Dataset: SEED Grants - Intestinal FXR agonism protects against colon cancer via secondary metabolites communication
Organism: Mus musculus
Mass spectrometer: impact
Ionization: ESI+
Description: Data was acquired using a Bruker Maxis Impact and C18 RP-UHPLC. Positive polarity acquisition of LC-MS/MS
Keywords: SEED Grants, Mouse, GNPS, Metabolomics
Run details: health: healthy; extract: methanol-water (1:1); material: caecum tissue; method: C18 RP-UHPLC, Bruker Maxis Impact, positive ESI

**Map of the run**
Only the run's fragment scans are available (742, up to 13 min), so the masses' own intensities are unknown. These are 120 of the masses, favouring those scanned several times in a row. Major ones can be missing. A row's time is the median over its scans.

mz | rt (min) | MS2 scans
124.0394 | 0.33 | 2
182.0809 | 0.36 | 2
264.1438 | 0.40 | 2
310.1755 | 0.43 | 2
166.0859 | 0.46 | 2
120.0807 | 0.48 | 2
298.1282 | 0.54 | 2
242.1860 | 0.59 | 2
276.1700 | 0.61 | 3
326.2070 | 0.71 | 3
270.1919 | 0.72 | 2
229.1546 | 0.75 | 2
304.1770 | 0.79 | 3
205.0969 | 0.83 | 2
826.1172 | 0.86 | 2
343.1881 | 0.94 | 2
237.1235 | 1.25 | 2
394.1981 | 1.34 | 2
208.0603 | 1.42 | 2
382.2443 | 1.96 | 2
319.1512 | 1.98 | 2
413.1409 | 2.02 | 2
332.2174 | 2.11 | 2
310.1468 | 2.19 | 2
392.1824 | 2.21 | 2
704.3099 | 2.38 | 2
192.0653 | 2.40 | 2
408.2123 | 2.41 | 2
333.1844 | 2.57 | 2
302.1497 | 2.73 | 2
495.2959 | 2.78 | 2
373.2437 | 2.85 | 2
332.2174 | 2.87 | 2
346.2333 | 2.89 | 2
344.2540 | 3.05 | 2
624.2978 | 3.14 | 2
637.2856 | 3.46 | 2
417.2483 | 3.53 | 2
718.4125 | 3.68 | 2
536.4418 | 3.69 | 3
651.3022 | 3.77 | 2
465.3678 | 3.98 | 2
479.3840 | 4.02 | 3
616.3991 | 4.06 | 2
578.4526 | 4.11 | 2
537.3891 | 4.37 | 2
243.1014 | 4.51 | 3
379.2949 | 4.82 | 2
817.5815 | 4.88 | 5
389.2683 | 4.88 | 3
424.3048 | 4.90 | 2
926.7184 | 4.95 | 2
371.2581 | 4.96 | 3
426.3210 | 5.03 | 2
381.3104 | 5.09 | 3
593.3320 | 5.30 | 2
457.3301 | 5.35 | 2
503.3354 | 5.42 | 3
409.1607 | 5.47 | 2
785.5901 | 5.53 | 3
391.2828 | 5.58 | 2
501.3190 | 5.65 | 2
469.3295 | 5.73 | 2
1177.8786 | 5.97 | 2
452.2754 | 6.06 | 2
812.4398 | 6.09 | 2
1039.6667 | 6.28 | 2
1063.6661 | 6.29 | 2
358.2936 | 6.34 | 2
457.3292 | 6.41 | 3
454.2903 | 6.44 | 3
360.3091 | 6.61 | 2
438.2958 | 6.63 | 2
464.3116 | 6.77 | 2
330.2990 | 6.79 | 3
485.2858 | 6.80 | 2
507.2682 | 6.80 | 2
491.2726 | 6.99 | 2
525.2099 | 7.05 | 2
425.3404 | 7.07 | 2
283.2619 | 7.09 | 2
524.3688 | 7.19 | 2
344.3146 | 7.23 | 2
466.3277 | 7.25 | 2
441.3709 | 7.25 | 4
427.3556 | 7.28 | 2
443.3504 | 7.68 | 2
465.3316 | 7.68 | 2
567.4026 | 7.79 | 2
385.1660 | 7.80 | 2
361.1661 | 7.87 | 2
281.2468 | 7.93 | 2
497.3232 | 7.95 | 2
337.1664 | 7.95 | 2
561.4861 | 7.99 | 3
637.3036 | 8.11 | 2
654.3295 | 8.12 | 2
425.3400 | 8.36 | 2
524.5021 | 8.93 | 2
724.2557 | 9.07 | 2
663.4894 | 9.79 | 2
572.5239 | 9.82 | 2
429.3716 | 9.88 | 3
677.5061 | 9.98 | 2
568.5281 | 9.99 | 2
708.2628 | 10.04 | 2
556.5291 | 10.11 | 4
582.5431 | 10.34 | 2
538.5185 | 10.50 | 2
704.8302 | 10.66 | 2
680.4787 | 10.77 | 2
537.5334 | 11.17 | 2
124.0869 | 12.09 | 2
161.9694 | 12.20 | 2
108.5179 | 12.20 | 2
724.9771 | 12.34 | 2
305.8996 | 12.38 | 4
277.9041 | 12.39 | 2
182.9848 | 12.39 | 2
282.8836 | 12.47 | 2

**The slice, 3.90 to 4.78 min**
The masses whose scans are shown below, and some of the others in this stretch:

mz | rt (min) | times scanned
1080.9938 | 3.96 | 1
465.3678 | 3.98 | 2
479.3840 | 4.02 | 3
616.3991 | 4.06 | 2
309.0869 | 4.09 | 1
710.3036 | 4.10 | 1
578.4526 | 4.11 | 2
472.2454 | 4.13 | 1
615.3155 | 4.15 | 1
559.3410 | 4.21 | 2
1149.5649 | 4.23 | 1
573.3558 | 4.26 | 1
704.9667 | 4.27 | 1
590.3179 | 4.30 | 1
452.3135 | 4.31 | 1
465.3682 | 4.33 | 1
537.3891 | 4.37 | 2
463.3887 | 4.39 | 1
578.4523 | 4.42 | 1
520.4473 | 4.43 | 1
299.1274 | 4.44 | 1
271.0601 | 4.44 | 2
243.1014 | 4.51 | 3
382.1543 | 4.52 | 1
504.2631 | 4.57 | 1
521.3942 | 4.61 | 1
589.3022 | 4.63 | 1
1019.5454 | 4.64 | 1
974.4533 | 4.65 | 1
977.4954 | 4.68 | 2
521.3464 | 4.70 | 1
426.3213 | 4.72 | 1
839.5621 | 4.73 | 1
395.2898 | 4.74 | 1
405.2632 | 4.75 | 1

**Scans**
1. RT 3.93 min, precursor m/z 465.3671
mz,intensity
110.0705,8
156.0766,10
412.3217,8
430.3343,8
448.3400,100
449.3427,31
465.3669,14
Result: Likely formula C27H48N2O4 ([M+H]+, ion C27H49N2O4+). Likely class: Steroids and steroid derivatives.
Annotated peaks: 412.3217: C27H42NO2+ loss of 2 H2O + NH3; 448.3400: C27H46NO4+ loss of NH3; 465.3669: precursor
Possible structures for C27H48N2O4 [M+H]+ (probability): CC(CCC(=O)NCCCN)C1CCC2C3C(O)C(O)C4CC(O)CCC4(C)C3CCC12C (in silico) 15%; CC(CCC(=O)NCCCN)C1C(O)CC2C3C(O)CC4CC(O)CCC4(C)C3CCC21C (in silico) 4%; other 81%

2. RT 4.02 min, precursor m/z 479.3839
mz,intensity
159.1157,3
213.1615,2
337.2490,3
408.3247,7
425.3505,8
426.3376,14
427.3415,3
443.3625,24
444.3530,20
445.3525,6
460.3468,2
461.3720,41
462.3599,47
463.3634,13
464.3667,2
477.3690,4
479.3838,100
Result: Likely formula C28H50N2O4 ([M+H]+, ion C28H51N2O4+).
Annotated peaks: 159.1157: C12H15+; 337.2490: C19H33N2O3+; 408.3247: C28H42NO+; 425.3505: C28H45N2O+ loss of 3 H2O; 426.3376: C28H44NO2+ loss of 2 H2O + NH3; 443.3625: C28H47N2O2+ loss of 2 H2O; 461.3720: C28H49N2O3+ loss of H2O; 462.3599: C28H48NO4+ loss of NH3; 479.3838: precursor
Possible structures for C28H50N2O4 [M+H]+ (probability): CC(CCC(=O)NCCCCN)C1CCC2C3C(O)C(O)C4CC(O)CCC4(C)C3CCC12C (in silico) 18%; other 82%

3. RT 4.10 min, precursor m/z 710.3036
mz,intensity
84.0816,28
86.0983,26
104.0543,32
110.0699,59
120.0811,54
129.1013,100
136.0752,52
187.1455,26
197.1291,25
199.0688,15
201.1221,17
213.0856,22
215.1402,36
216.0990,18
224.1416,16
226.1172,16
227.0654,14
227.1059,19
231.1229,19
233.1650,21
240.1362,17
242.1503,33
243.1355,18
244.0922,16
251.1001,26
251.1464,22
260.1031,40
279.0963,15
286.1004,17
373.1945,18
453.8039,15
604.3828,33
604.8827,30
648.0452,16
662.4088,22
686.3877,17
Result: Low-mass fragments fit 120.0811 C8H10N+, 84.0816 C5H10N+. Commonly read as 120.0811 (phenylalanine immonium), 84.0816 (lysine or pipecolate immonium), though other structures fit.

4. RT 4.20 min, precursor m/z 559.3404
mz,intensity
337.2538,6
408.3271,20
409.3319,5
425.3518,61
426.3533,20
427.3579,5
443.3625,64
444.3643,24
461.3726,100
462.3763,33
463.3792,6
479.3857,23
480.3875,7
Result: Likely formula C28H50N2O7S ([M+H]+, ion C28H51N2O7S+). Likely class: Steroids and steroid derivatives.
Annotated peaks: 408.3271: C25H46NOS+; 425.3518: C25H49N2OS+; 443.3625: C25H51N2O2S+; 461.3726: C28H49N2O3+ loss of H2O4S; 479.3857: C28H51N2O4+ loss of SO3
Possible structures for C28H50N2O7S [M+H]+ (probability): CC(CCC(=O)NCCCCN)C1CCC2C3C(O)CC4CC(OS(=O)(=O)O)CCC4(C)C3CC(O)C12C (in silico) 17%; CC(CCC(=O)NCCCCN)C1CCC2C3C(O)CC4CC(O)CCC4(C)C3CC(OS(=O)(=O)O)C12C (in silico) 4%; CC(CCC(=O)NCCCCN)C1CCC2C3C(OS(=O)(=O)O)CC4CC(O)CCC4(C)C3CC(O)C12C (in silico) 3%; other 76%

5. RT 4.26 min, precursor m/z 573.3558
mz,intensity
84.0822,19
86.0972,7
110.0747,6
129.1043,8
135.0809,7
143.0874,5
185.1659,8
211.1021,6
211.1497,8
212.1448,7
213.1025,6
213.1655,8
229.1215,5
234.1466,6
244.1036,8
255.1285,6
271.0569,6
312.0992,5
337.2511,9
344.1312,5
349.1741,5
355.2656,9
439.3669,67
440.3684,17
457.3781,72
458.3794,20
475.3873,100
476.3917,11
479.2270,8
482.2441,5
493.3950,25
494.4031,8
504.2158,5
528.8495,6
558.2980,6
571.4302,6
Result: Likely formula C29H52N2O7S ([M+H]+, ion C29H53N2O7S+).
Annotated peaks: 86.0972: C5H12N+; 135.0809: C9H11O+; 143.0874: C8H15S+; 185.1659: C10H21N2O+; 211.1497: C13H23S+; 212.1448: C12H22NS+; 213.1025: C13H13N2O+; 213.1655: C13H25S+; 229.1215: C15H17O2+; 234.1466: C14H20NO2+; 337.2511: C16H37N2O3S+; 355.2656: C21H39O2S+; 457.3781: C26H53N2O2S+; 475.3873: C29H51N2O3+ loss of H2O4S; 493.3950: C29H53N2O4+ loss of SO3
Possible structures for C29H52N2O7S [M+H]+ (probability): CC(CCC(=O)NCCCCCN)C1CCC2C3C(O)CC4CC(OS(=O)(=O)O)CCC4(C)C3CC(O)C12C (in silico) 17%; CC(CCC(=O)NCCCCCN)C1CCC2C3C(O)CC4CC(O)CCC4(C)C3CC(OS(=O)(=O)O)C12C (in silico) 3%; other 80%

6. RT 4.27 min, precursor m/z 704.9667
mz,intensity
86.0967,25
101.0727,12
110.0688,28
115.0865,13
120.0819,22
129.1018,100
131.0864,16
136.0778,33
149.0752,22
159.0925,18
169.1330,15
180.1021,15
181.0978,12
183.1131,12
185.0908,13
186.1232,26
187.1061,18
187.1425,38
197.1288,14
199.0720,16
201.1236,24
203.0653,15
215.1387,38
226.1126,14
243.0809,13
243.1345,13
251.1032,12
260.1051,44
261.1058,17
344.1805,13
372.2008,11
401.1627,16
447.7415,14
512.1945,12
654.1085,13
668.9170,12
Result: Low-mass fragments fit 131.0864 C10H11+, 115.0865 C5H11N2O+, 86.0967 C5H12N+. Commonly read as 86.0967 (leucine or isoleucine immonium), though other structures fit.

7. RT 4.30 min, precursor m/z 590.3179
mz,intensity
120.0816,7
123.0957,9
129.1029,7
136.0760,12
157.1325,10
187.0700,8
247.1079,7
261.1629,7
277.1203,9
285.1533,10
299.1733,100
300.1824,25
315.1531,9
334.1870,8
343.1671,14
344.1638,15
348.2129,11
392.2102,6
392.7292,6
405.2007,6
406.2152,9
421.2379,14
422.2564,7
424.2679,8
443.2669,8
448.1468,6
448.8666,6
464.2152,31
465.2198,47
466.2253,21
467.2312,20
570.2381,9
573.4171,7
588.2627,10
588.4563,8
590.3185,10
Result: Low-mass fragments fit 129.1029 C6H13N2O+, 120.0816 C8H10N+.

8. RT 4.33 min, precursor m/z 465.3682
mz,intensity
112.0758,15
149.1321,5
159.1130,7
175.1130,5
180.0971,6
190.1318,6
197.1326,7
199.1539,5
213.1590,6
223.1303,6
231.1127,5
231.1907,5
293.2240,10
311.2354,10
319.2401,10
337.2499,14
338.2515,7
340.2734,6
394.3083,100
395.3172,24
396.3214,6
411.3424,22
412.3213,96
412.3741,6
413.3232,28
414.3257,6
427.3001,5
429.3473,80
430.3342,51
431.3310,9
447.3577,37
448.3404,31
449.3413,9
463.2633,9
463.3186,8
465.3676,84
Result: The ion is C27H49N2O4+.
Annotated peaks: 112.0758: C6H10NO+; 149.1321: C11H17+; 159.1130: C7H15N2O2+; 197.1326: C15H17+; 213.1590: C11H21N2O2+; 231.1127: C13H15N2O2+; 293.2240: C17H29N2O2+; 319.2401: C24H31+; 394.3083: C27H40NO+; 412.3213: C27H42NO2+ loss of 2 H2O + NH3; 429.3473: C27H45N2O2+ loss of 2 H2O; 447.3577: C27H47N2O3+ loss of H2O; 448.3404: C27H46NO4+ loss of NH3; 465.3676: precursor

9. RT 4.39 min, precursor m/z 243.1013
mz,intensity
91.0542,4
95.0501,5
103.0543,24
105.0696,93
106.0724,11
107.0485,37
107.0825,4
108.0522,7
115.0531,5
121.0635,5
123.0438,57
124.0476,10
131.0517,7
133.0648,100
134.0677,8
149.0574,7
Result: C15H14O3, seen as [M+H]+. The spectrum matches Equol, Oc1ccc(C2COc3cc(O)ccc3C2)cc1 (MSI level 2).
Annotated peaks: 91.0542: C7H7+ benzyl/tropylium; 103.0543: C8H7+; 105.0696: C8H9+; 107.0485: C7H7O+ hydroxybenzyl; 115.0531: C9H7+; 121.0635: C8H9O+; 123.0438: C7H7O2+; 133.0648: C9H9O+

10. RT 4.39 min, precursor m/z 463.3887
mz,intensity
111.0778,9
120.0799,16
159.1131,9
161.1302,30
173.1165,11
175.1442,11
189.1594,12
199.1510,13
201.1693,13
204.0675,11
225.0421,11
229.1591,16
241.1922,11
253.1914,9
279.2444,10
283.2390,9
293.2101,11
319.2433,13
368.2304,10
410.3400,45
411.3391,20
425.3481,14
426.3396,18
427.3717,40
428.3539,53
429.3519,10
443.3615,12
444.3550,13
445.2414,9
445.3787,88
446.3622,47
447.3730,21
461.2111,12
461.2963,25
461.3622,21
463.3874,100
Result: The ion is C28H51N2O3+.
Annotated peaks: 120.0799: C8H10N+; 159.1131: C7H15N2O2+; 173.1165: C9H17O3+; 175.1442: C8H19N2O2+; 189.1594: C9H21N2O2+; 229.1591: C16H21O+; 241.1922: C13H25N2O2+; 253.1914: C14H25N2O2+; 279.2444: C17H31N2O+; 283.2390: C16H31N2O2+; 293.2101: C18H29O3+; 410.3400: C28H44NO+ loss of 2 H2O + NH3; 411.3391: C27H43N2O+; 428.3539: C28H46NO2+ loss of H2O + NH3; 445.3787: C28H49N2O2+ loss of H2O; 446.3622: C28H48NO3+ loss of NH3; 463.3874: precursor

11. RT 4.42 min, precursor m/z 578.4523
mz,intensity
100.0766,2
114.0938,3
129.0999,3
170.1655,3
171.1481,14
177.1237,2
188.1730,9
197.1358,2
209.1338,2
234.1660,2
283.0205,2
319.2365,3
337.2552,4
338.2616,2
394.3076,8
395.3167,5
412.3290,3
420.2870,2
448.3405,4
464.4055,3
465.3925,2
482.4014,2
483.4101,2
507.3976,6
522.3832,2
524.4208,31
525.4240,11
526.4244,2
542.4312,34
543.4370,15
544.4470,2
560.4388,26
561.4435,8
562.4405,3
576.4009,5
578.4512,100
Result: Likely formula C33H59N3O5 ([M+H]+, ion C33H60N3O5+). Likely class: Steroids and steroid derivatives.
Annotated peaks: 100.0766: C5H10NO+; 170.1655: C9H20N3+; 171.1481: C9H19N2O+; 177.1237: C7H17N2O3+; 319.2365: C19H31N2O2+; 338.2616: C15H36N3O5+; 394.3076: C22H40N3O3+; 395.3167: C24H43O4+; 420.2870: C23H38N3O4+; 448.3405: C27H46NO4+; 465.3925: C29H53O4+; 482.4014: C32H52NO2+; 507.3976: C33H51N2O2+; 524.4208: C33H54N3O2+ loss of 3 H2O; 542.4312: C33H56N3O3+ loss of 2 H2O; 560.4388: C33H58N3O4+ loss of H2O; 578.4512: precursor
Possible structures for C33H59N3O5 [M+H]+ (probability): CC(=O)NCCCCNCCCNC(=O)CCC(C)C1CCC2C3C(O)C(O)C4CC(O)CCC4(C)C3CCC12C 19%; N-acetyl-spermidine-CA, CC(=O)NCCCCNCCCNC(=O)CCC(C)C1CCC2C3C(O)CC4CC(O)CCC4(C)C3CC(O)C12C 18%; CC(=O)NCCCNCCCCNC(=O)CCC(C)C1CCC2C3C(O)CC4CC(O)CCC4(C)C3CC(O)C12C (in silico) 13%; other 50%

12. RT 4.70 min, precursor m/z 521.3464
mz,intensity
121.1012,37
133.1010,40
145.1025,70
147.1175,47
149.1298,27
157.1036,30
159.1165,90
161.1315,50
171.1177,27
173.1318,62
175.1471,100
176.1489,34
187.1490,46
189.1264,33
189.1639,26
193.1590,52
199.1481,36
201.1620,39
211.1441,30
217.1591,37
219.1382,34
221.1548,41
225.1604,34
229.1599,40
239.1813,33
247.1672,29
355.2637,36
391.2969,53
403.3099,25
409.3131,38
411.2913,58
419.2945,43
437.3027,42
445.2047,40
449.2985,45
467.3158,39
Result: Likely formula C30H48O7 ([M+H]+, ion C30H49O7+).
Annotated peaks: 121.1012: C9H13+; 133.1010: C10H13+; 147.1175: C11H15+; 159.1165: C12H15+; 161.1315: C12H17+; 171.1177: C13H15+; 173.1318: C13H17+; 175.1471: C13H19+; 187.1490: C14H19+; 189.1264: C13H17O+; 189.1639: C14H21+; 193.1590: C13H21O+; 199.1481: C15H19+; 201.1620: C15H21+; 217.1591: C15H21O+; 219.1382: C14H19O2+; 221.1548: C14H21O2+; 229.1599: C16H21O+; 247.1672: C16H23O2+; 355.2637: C24H35O2+; 391.2969: C28H39O+; 411.2913: C27H39O3+; 419.2945: C29H39O2+; 437.3027: C29H41O3+; 467.3158: C30H43O4+ loss of 3 H2O

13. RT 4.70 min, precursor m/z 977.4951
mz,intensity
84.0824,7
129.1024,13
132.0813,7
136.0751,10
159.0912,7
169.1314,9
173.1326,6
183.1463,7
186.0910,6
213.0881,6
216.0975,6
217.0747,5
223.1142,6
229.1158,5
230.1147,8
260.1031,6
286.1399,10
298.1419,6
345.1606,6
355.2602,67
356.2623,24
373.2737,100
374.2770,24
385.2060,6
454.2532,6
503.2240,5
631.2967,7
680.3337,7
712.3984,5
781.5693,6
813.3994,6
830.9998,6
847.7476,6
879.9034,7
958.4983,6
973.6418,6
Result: Low-mass fragments fit 173.1326 C13H17+, 132.0813 C9H10N+. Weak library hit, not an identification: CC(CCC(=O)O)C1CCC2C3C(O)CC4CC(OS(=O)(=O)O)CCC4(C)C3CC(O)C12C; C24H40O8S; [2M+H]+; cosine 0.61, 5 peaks.

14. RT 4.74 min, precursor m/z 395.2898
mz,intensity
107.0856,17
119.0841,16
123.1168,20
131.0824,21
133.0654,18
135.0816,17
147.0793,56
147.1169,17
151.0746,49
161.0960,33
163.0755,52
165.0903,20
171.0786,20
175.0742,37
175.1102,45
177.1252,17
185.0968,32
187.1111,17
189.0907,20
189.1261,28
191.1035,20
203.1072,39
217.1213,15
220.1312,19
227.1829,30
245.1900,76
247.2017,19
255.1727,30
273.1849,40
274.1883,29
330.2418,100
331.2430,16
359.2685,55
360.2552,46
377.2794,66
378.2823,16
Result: Formula C22H38N2O4 ([M+H]+), rings plus double bonds: 5. No structure assigned.
Annotated peaks: 107.0856: C8H11+; 119.0841: C9H11+; 123.1168: C9H15+; 131.0824: C5H11N2O2+; 133.0654: C9H9O+; 147.0793: C10H11O+; 147.1169: C11H15+; 151.0746: C9H11O2+; 161.0960: C11H13O+; 163.0755: C10H11O2+; 165.0903: C10H13O2+; 175.0742: C11H11O2+; 175.1102: C12H15O+; 185.0968: C13H13O+; 187.1111: C13H15O+; 189.0907: C12H13O2+; 189.1261: C13H17O+; 191.1035: C7H15N2O4+; 203.1072: C13H15O2+; 217.1213: C14H17O2+; 220.1312: C13H18NO2+; 245.1900: C17H25O+; 247.2017: C12H27N2O3+; 330.2418: C21H32NO2+; 359.2685: C22H35N2O2+ loss of 2 H2O; 360.2552: C22H34NO3+ loss of H2O + NH3; 377.2794: C22H37N2O3+ loss of H2O

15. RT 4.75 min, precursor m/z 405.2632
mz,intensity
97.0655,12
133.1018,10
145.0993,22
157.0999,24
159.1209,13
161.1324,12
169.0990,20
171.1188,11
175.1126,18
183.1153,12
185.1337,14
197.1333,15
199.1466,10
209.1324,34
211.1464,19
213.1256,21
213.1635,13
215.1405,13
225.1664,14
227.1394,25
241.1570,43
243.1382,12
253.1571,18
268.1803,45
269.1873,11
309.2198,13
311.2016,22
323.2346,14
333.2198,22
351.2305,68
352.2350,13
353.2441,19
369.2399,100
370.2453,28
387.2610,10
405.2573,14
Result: Likely formula C24H36O5 ([M+H]+, ion C24H37O5+).
Annotated peaks: 97.0655: C6H9O+; 133.1018: C10H13+; 157.0999: C12H13+; 161.1324: C12H17+; 175.1126: C12H15O+; 183.1153: C14H15+; 197.1333: C15H17+; 199.1466: C15H19+; 209.1324: C16H17+; 211.1464: C16H19+; 213.1256: C15H17O+; 213.1635: C16H21+; 241.1570: C17H21O+; 243.1382: C16H19O2+; 269.1873: C19H25O+; 309.2198: C22H29O+; 311.2016: C21H27O2+; 323.2346: C23H31O+; 333.2198: C24H29O+; 351.2305: C24H31O2+ loss of 3 H2O; 369.2399: C24H33O3+ loss of 2 H2O
Possible structures for C24H36O5 [M+H]+ (probability): 7alpha,12alpha-dihydroxy-3-oxochol-4-en-24-oate, CC(CCC(=O)O)C1CCC2C3C(O)CC4=CC(=O)CCC4(C)C3CC(O)C12C 44%; 3alpha,12alpha-Dihydroxy-6-oxo-5beta-chol-7-en-24-oic Acid, CC(CCC(=O)O)C1CCC2C3=CC(=O)C4CC(O)CCC4(C)C3CC(O)C21C 16%; other 40%

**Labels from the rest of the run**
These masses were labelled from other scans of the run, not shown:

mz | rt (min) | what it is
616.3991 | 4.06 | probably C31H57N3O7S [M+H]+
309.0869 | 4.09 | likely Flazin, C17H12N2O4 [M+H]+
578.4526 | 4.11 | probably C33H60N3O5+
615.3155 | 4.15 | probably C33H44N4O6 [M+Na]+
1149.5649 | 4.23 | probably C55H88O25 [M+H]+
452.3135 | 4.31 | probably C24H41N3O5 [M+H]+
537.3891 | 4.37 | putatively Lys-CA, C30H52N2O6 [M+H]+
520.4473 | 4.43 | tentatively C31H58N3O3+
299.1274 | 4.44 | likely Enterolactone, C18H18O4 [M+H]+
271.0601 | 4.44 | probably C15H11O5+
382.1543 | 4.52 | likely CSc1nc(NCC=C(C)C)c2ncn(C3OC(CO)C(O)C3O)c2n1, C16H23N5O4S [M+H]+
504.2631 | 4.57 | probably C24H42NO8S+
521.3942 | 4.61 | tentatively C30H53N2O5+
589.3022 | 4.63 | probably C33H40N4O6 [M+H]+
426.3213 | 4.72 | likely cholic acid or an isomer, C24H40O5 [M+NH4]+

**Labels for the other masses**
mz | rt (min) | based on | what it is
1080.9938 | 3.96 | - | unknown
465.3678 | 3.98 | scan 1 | probably C27H48N2O4 [M+H]+
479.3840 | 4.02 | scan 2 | probably C28H50N2O4 [M+H]+
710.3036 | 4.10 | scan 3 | unknown
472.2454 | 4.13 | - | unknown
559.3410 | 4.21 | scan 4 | probably C28H50N2O7S [M+H]+
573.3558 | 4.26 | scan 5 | probably C29H52N2O7S [M+H]+
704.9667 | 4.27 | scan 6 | unknown
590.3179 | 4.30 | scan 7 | unknown
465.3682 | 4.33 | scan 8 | C27H49N2O4+
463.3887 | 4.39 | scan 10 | C28H51N2O3+
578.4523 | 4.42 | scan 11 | probably C33H59N3O5 [M+H]+
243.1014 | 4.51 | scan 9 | putatively Equol, C15H14O3 [M+H]+
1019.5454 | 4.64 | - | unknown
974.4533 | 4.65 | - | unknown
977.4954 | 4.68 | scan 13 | unknown
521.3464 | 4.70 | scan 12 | probably C30H48O7 [M+H]+
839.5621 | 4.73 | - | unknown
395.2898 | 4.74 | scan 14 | probably C22H38N2O4 [M+H]+
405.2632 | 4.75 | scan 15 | probably C24H36O5 [M+H]+